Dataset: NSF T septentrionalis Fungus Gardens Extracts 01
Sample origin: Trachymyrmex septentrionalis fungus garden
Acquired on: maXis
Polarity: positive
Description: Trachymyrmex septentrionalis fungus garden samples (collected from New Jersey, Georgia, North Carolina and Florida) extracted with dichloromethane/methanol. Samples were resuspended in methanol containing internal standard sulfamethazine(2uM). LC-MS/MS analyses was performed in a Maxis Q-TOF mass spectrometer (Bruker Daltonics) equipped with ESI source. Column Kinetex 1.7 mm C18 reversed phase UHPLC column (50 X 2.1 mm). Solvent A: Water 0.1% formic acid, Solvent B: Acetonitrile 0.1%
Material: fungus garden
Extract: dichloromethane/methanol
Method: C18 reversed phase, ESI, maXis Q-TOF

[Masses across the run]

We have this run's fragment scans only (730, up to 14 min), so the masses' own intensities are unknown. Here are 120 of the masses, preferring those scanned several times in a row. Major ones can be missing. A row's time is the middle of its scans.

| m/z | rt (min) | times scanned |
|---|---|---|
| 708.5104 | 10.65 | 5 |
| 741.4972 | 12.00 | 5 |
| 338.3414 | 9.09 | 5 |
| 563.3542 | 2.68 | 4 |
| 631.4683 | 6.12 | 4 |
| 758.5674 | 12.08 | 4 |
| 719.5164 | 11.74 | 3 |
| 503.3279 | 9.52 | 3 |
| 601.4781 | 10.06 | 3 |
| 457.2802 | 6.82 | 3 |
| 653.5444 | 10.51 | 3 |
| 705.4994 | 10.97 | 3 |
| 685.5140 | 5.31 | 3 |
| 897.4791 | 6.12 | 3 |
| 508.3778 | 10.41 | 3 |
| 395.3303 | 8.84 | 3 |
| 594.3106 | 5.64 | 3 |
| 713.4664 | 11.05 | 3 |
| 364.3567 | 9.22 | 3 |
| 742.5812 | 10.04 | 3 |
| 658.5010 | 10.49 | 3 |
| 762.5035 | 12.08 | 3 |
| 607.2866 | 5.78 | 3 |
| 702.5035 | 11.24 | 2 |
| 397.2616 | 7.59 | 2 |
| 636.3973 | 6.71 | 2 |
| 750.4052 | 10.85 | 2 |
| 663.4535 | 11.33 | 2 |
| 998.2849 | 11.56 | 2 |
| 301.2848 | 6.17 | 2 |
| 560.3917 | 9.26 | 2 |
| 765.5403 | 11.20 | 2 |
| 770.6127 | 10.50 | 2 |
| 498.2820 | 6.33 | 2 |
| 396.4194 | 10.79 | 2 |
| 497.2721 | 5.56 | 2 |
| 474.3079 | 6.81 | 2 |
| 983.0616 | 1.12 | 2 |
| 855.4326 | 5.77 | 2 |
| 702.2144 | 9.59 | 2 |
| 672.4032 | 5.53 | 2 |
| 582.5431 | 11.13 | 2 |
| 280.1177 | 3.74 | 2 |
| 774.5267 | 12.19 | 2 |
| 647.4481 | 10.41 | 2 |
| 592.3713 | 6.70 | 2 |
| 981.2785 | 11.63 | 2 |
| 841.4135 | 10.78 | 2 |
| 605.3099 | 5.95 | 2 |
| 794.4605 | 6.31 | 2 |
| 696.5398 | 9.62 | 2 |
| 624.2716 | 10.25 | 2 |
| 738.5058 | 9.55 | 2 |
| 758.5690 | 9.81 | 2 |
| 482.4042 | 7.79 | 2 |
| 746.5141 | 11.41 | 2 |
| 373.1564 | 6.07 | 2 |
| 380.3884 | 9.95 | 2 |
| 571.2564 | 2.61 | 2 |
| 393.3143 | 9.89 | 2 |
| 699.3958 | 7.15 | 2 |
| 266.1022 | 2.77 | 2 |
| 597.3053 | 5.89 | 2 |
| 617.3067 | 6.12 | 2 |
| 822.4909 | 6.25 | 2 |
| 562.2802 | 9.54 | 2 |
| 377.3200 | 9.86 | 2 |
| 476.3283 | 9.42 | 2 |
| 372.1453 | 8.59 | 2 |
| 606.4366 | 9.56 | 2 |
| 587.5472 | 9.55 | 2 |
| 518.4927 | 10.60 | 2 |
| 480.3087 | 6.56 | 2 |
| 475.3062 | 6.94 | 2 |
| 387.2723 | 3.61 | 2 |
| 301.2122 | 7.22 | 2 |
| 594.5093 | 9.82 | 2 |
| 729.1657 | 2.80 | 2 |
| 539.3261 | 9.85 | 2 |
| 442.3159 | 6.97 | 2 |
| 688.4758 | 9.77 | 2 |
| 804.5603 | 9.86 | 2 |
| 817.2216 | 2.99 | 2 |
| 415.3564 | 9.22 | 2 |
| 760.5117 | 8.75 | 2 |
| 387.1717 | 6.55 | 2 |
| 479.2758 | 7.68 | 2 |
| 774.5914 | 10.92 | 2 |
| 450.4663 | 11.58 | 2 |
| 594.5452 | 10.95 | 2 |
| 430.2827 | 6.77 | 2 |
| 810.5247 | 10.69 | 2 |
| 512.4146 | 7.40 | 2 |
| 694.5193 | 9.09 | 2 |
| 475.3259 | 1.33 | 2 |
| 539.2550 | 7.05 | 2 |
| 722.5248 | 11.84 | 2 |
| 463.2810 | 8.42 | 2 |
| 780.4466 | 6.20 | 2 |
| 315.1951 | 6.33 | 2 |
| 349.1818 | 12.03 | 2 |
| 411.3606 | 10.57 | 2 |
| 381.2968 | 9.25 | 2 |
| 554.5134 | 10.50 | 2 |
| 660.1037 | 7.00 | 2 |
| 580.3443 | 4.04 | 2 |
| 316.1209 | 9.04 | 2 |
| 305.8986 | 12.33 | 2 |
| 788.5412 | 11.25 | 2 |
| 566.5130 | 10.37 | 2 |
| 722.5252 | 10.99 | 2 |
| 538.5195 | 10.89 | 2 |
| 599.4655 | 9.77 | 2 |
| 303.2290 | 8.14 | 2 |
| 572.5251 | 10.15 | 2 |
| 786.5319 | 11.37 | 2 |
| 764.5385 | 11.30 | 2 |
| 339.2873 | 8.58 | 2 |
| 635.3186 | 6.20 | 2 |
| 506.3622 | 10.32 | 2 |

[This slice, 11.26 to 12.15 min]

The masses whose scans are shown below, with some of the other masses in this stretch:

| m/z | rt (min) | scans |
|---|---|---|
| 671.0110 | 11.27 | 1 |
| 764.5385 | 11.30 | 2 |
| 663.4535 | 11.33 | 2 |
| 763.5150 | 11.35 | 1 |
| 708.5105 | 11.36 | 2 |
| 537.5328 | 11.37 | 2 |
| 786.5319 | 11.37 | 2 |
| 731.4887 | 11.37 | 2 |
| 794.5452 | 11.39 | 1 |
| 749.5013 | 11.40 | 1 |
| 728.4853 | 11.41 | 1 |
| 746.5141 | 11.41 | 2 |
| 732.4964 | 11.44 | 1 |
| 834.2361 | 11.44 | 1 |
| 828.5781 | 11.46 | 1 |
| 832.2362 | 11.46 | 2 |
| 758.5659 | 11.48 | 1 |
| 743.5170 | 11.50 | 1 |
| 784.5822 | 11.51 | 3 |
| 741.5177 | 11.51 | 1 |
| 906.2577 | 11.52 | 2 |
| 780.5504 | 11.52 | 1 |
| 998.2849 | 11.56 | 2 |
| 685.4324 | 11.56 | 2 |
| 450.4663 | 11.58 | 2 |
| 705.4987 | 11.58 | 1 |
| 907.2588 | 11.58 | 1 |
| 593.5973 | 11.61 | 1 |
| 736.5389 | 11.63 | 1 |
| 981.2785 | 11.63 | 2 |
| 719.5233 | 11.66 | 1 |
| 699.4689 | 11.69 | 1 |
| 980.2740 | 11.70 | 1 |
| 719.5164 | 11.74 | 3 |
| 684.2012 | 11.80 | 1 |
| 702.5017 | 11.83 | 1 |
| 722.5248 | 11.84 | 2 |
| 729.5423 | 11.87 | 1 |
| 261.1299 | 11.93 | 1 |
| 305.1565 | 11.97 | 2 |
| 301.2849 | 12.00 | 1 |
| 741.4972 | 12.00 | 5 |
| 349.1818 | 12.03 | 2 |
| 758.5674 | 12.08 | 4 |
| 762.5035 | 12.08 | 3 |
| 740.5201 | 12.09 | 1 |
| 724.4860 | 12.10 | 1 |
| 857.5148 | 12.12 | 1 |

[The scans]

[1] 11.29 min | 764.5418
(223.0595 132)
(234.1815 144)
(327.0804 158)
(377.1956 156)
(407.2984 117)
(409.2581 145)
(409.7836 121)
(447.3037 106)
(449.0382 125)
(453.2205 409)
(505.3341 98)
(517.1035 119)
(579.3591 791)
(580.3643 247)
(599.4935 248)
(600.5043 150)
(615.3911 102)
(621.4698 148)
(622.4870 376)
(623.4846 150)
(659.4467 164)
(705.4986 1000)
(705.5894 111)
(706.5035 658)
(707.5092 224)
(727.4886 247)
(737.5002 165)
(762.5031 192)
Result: Tentative composition C40H79NO10P+. This scan alone may not settle the call.

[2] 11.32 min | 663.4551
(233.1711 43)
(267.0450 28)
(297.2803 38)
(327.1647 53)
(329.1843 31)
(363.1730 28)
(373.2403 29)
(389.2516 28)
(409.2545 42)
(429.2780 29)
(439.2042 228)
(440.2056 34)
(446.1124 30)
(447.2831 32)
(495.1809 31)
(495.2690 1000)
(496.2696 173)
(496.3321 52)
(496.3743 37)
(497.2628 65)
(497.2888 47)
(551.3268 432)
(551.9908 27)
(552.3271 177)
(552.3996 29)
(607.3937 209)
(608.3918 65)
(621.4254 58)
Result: Composition C42H64O4P+; not identified further. This scan alone may not settle the call.

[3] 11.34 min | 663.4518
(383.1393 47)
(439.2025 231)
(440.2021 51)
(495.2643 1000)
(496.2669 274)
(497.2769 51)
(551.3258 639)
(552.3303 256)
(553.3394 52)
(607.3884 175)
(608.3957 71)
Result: Level 2: Tris(2,4-di-tert-butylphenyl)phosphate | C42H63O4P | [M+H]+ | CC(C)(C)c1ccc(OP(=O)(Oc2ccc(C(C)(C)C)cc2C(C)(C)C)Oc2ccc(C(C)(C)C)cc2C(C)(C)C)c(C(C)(C)C)c1. Compound class: Organic phosphoric acids and derivatives.
Peaks: m/z 607.3884 C38H56O4P+ (loss of C4H8); m/z 551.3258 C34H48O4P+; m/z 495.2643 C30H40O4P+; m/z 439.2025 C26H32O4P+; m/z 383.1393 C22H24O4P+

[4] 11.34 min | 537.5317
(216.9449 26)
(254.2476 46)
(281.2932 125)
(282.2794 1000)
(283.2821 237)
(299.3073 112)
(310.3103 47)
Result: Tentatively N-[2-(hexadecanoylamino)ethyl]hexadecanamide, CCCCCCCCCCCCCCCC(=O)NCCNC(=O)CCCCCCCCCCCCCCC or a related isomer (C34H68N2O2, [M+H]+). This scan alone may not settle the call. (p = 0.68).
Peaks: m/z 310.3103 C20H40NO+; m/z 282.2794 C18H36NO+; m/z 254.2476 C16H32NO+

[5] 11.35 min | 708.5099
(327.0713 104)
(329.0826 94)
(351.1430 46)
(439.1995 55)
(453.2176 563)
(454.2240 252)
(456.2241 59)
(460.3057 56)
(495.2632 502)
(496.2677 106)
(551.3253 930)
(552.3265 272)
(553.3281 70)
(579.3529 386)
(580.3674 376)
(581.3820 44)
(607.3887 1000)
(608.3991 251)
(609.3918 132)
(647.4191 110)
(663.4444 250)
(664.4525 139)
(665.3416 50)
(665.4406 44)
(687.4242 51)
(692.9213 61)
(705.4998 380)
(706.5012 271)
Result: Tentative composition C49H67NNaO+. (p = 0.58).
Peaks: m/z 608.3991 C43H53NaO+•; m/z 607.3887 C43H52NaO+; m/z 580.3674 C41H49NaO+•; m/z 551.3253 C39H44NaO+; m/z 495.2632 C35H36NaO+; m/z 453.2176 C32H30NaO+

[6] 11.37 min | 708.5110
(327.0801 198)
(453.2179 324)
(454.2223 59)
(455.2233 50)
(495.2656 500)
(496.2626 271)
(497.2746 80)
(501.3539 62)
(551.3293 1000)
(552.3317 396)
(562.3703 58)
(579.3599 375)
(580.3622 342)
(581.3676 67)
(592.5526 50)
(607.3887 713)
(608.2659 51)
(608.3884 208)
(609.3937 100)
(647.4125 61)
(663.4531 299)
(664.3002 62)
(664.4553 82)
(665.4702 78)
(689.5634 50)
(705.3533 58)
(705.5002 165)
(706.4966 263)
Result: Mass differences fit C2H7N to 663.4531. Candidate ion formulas, none certain: C44H71NO4P+ 0.08. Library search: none.

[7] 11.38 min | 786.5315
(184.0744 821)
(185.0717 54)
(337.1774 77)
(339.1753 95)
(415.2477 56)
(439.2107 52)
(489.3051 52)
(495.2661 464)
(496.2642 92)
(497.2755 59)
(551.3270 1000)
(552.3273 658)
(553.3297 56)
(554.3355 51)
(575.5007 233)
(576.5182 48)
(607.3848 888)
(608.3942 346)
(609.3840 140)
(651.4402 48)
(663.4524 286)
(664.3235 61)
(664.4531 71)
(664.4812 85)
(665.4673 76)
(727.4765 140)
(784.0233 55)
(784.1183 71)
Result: Tentative composition C42H77NO10P+. This scan alone may not settle the call.

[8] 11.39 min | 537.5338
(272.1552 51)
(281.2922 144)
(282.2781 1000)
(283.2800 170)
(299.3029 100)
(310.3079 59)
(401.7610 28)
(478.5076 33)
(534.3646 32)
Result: Tentatively N-[2-(hexadecanoylamino)ethyl]hexadecanamide, CCCCCCCCCCCCCCCC(=O)NCCNC(=O)CCCCCCCCCCCCCCC or a related isomer (C34H68N2O2, [M+H]+). (p = 0.53). Class: Fatty Acyls. This scan alone may not settle the call.
Peaks: m/z 282.2781 C18H36NO+

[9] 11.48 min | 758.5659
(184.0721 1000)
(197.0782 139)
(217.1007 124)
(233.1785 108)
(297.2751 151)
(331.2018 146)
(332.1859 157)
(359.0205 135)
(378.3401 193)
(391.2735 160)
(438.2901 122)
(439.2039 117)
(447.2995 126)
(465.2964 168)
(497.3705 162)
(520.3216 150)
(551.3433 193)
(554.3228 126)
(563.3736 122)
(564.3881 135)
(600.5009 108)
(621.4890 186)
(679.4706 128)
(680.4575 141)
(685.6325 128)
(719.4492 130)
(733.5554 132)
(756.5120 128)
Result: phosphatidylcholine; PC 34:2; C42H80NO8P; [M+H]+.
Peaks: m/z 621.4890 C41H65O4+; m/z 465.2964 C23H46O7P+; m/z 438.2901 C25H43O4P+•; m/z 332.1859 C19H26NO4+; m/z 331.2018 C17H32O4P+; m/z 217.1007 C17H13+

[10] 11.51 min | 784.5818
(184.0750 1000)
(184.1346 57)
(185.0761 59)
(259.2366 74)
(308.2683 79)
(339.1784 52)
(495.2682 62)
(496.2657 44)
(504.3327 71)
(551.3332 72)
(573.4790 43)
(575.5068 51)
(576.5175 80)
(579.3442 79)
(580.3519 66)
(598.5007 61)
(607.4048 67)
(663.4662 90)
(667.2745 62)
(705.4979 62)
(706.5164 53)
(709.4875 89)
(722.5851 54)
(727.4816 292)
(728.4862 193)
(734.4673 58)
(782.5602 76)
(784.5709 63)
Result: Probably PC 36:3, C44H82NO8P, as [M+H]+. (p = 0.75).
Peaks: m/z 722.5851 C43H81NO5P+ (loss of CH2O3); m/z 706.5164 C41H73NO6P+; m/z 184.0750 C12H10NO+

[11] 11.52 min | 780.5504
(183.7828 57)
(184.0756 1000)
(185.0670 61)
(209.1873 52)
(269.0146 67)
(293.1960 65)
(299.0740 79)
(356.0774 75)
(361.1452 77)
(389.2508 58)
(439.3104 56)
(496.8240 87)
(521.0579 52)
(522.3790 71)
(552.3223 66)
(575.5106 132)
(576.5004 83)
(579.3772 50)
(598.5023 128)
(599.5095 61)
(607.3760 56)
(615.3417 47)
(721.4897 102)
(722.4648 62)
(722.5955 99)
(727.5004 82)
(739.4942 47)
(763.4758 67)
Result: Appears at about the same time as scan 9, and together they fit one molecule, C42H80NO8P, as [M+H]+ there and [M+Na]+ here. Going by this scan only: Probably PC 36:5, C44H78NO8P, as [M+H]+. (p = 0.75).
Peaks: m/z 607.3760 C34H56O7P+; m/z 576.5004 C36H66NO4+; m/z 184.0756 C12H10NO+

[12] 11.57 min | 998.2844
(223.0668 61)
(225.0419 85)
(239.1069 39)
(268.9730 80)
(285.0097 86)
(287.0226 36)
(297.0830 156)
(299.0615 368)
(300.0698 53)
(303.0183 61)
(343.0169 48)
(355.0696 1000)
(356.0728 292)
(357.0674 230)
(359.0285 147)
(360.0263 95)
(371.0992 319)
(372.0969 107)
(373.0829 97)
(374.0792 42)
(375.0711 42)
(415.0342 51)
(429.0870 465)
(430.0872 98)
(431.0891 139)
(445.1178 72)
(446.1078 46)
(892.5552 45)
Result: Likely siloxane background ion. (p = 0.95)

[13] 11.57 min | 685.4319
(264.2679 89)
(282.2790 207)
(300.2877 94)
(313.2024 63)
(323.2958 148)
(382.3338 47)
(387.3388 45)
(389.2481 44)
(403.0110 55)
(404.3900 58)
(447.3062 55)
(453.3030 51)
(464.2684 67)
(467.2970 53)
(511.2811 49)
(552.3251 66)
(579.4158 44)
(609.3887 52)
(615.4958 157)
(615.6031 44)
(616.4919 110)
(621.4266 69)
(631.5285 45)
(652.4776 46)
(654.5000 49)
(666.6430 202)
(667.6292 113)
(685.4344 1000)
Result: Tentative composition C42H63NaO4P+. Another ion of the same compound would help confirm this.

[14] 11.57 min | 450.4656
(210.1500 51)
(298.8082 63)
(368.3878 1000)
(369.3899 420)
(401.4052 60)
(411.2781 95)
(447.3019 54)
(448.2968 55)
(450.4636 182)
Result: Tentative composition C30H60NO+. This scan alone may not settle the call. (p = 0.69).
Peaks: m/z 450.4636 C30H60NO+ (precursor); m/z 368.3878 C24H50NO+ (loss of C6H10)

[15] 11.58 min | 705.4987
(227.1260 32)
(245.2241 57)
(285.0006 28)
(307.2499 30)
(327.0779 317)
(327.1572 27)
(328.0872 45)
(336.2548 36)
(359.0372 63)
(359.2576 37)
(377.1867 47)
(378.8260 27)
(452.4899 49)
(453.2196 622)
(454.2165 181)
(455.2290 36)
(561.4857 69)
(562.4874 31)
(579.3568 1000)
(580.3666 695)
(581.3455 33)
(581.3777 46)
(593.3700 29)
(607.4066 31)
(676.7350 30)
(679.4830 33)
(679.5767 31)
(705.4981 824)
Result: Tentative composition C45H70O4P+. (p = 0.72).
Peaks: m/z 705.4981 C45H70O4P+ (precursor); m/z 581.3777 C36H54O4P+; m/z 580.3666 C36H53O4P+•; m/z 579.3568 C36H52O4P+; m/z 453.2196 C27H34O4P+; m/z 377.1867 C21H30O4P+; m/z 327.0779 C18H16O4P+
Possible structures for C45H69O4P [M+H]+ (probability): 0.09 tris(4-nonylphenyl) phosphate, CCCCCCCCCc1ccc(OP(=O)(Oc2ccc(CCCCCCCCC)cc2)Oc2ccc(CCCCCCCCC)cc2)cc1; 0.08 tris(2-nonylphenyl) phosphate, CCCCCCCCCc1ccccc1OP(=O)(Oc1ccccc1CCCCCCCCC)Oc1ccccc1CCCCCCCCC; 0.04 tris[2-(7-methyloctyl)phenyl] phosphate, CC(C)CCCCCCc1ccccc1OP(=O)(Oc1ccccc1CCCCCCC(C)C)Oc1ccccc1CCCCCCC(C)C; 0.79 something else

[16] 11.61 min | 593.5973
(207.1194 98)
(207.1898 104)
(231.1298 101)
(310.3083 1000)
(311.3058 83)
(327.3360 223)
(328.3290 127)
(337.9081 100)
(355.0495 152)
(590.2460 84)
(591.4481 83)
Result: Tentative composition C38H77N2O2+.

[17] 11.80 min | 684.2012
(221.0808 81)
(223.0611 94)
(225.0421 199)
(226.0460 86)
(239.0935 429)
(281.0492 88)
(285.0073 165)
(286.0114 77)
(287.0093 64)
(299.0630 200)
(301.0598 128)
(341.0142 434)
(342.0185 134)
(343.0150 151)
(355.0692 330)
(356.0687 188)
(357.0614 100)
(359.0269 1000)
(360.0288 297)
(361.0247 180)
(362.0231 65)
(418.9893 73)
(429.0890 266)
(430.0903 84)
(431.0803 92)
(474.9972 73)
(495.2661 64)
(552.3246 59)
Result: Likely siloxane background ion. (p = 0.95)

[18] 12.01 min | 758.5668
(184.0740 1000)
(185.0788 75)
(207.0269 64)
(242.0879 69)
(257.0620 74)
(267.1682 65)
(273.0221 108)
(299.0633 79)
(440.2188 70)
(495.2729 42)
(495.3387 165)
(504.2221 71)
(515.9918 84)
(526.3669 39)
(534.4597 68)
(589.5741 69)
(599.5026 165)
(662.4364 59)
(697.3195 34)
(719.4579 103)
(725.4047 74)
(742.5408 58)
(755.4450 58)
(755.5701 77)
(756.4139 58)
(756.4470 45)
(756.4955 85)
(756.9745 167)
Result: [M+H]+ of PC 34:2, C42H80NO8P (rule-based lipid annotation).
Peaks: m/z 742.5408 C41H77NO8P+ (loss of CH4); m/z 599.5026 C39H67O4+; m/z 207.0269 C3H12O8P+; m/z 184.0740 C5H15NO4P+

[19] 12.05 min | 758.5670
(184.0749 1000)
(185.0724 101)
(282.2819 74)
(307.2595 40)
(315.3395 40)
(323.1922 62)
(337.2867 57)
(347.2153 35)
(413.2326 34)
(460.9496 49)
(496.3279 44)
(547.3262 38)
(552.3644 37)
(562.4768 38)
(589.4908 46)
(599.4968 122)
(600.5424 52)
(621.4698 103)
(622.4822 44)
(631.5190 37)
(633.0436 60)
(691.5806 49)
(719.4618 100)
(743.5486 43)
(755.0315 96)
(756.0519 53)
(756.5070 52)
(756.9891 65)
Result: Ion C42H81NO8P+, likely [M+H]+ of C42H80NO8P; structure open. (p = 1.00). Class: Glycerophospholipids.
Peaks: m/z 337.2867 C18H42O3P+; m/z 184.0749 C12H10NO+

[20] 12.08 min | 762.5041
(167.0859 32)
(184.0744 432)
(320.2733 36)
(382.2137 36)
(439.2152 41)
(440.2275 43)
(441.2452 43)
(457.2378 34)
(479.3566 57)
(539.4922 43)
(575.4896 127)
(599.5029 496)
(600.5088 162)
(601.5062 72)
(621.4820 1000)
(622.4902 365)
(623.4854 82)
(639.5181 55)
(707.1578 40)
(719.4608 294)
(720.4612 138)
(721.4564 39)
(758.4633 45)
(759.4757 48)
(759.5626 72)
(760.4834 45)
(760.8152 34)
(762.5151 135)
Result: Composition C41H74NNaO8P+; not identified further. (p = 0.96). Class: Glycerophospholipids.
Peaks: m/z 719.4608 C39H69NaO8P+ (loss of C2H5N); m/z 622.4902 C35H70NNaO4P+; m/z 621.4820 C39H66NaO4+

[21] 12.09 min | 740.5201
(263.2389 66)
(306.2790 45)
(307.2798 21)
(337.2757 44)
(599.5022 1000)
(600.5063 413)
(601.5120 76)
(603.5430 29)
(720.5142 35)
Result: Fragments are those of a phosphatidylethanolamine. Mass fits PE 36:4, C41H74NO8P, as [M+H]+. Only the total of carbons and double bonds is known.
Peaks: m/z 599.5022 C39H67O4+; m/z 306.2790 C20H36NO+

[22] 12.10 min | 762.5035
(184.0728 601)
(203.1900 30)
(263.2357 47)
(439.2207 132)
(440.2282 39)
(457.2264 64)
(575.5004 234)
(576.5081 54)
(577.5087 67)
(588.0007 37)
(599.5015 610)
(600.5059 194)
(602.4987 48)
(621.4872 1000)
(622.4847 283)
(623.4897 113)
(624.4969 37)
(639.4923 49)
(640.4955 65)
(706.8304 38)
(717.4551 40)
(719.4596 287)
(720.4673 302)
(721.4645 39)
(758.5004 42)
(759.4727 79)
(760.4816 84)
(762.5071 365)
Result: Elutes with scan 21, and the two masses fit one molecule, C41H74NO8P, as [M+H]+ there and [M+Na]+ here. So this ion is probably C41H74NNaO8P+.
Peaks: m/z 762.5071 C41H74NNaO8P+ (precursor); m/z 720.4673 C39H70NaO8P+•; m/z 719.4596 C39H69NaO8P+ (loss of C2H5N); m/z 439.2207 C21H37NaO6P+; m/z 263.2357 C18H31O+

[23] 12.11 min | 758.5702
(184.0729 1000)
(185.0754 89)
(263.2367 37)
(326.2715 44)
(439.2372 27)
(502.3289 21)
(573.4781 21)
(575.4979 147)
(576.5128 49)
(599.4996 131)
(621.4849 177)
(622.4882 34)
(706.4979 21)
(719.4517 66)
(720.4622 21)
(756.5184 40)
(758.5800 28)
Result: Fragments are those of a phosphatidylcholine. Mass fits PC 34:2, C42H80NO8P, as [M+H]+.
Peaks: m/z 184.0729 C5H15NO4P+

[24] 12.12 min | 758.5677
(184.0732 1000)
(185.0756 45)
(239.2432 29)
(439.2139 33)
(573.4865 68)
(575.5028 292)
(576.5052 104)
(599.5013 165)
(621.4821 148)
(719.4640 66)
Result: Lipid: PC 34:2 (C42H80NO8P, [M+H]+).
Peaks: m/z 621.4821 C34H70O7P+; m/z 599.5013 C39H67O4+; m/z 575.5028 C37H67O4+; m/z 573.4865 C37H65O4+; m/z 184.0732 C5H15NO4P+

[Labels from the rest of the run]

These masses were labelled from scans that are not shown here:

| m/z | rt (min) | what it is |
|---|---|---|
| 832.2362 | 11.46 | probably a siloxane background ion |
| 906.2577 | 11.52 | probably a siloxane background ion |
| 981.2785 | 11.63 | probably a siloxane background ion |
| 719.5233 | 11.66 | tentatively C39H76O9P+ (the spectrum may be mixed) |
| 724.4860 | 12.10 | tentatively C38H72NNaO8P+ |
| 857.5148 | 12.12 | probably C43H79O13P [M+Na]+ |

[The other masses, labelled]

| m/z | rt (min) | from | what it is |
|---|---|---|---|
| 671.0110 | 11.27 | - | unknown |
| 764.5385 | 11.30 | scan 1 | tentatively C40H79NO10P+ |
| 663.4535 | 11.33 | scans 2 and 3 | putatively Tris(2,4-di-tert-butylphenyl)phosphate, C42H63O4P [M+H]+, usually a lab contaminant |
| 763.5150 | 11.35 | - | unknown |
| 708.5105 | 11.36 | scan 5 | tentatively C49H67NNaO+ |
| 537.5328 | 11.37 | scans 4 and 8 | tentatively N-[2-(hexadecanoylamino)ethyl]hexadecanamide or an isomer, C34H68N2O2 [M+H]+, usually a lab contaminant |
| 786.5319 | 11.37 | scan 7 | tentatively C42H77NO10P+ |
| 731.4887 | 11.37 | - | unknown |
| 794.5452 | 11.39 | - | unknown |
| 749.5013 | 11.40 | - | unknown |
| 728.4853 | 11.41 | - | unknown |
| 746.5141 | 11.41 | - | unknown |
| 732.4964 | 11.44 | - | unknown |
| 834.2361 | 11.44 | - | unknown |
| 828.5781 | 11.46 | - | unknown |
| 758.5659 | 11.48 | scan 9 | PC 34:2, C42H80NO8P [M+H]+ |
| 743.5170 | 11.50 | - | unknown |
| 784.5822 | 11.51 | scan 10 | likely PC 36:3, C44H82NO8P [M+H]+ |
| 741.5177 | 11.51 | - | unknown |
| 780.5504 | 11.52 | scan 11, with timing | likely PC 36:5, C44H78NO8P [M+H]+, though it may just be [M+Na]+ of the molecule that gives 758.5659 (PC 34:2) |
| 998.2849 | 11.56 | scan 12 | probably a siloxane background ion |
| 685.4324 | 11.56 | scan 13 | tentatively C42H63NaO4P+ |
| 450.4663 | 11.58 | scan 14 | tentatively C30H60NO+ |
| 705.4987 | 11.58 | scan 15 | tentatively C45H70O4P+ |
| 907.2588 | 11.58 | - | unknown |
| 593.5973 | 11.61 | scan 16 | tentatively C38H77N2O2+ |
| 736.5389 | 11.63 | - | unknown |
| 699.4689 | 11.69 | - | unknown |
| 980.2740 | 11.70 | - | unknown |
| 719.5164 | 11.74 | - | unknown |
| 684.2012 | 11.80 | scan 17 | probably a siloxane background ion |
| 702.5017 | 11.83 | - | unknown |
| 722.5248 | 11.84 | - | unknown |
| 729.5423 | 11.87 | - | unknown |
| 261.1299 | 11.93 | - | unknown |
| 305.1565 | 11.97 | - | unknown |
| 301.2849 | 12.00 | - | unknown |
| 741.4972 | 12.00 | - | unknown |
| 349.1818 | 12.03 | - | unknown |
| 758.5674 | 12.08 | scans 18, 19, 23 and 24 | PC 34:2, C42H80NO8P [M+H]+ |
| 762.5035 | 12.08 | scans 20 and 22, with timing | probably [M+Na]+ of the molecule that gives 740.5201 (PE 36:4) |
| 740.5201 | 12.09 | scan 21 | PE 36:4, C41H74NO8P [M+H]+ |

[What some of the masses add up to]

- At 12.09 min, 2 masses probably come from one molecule, PE 36:4 (C41H74NO8P): 740.5201 [M+H]+ and 762.5035 [M+Na]+.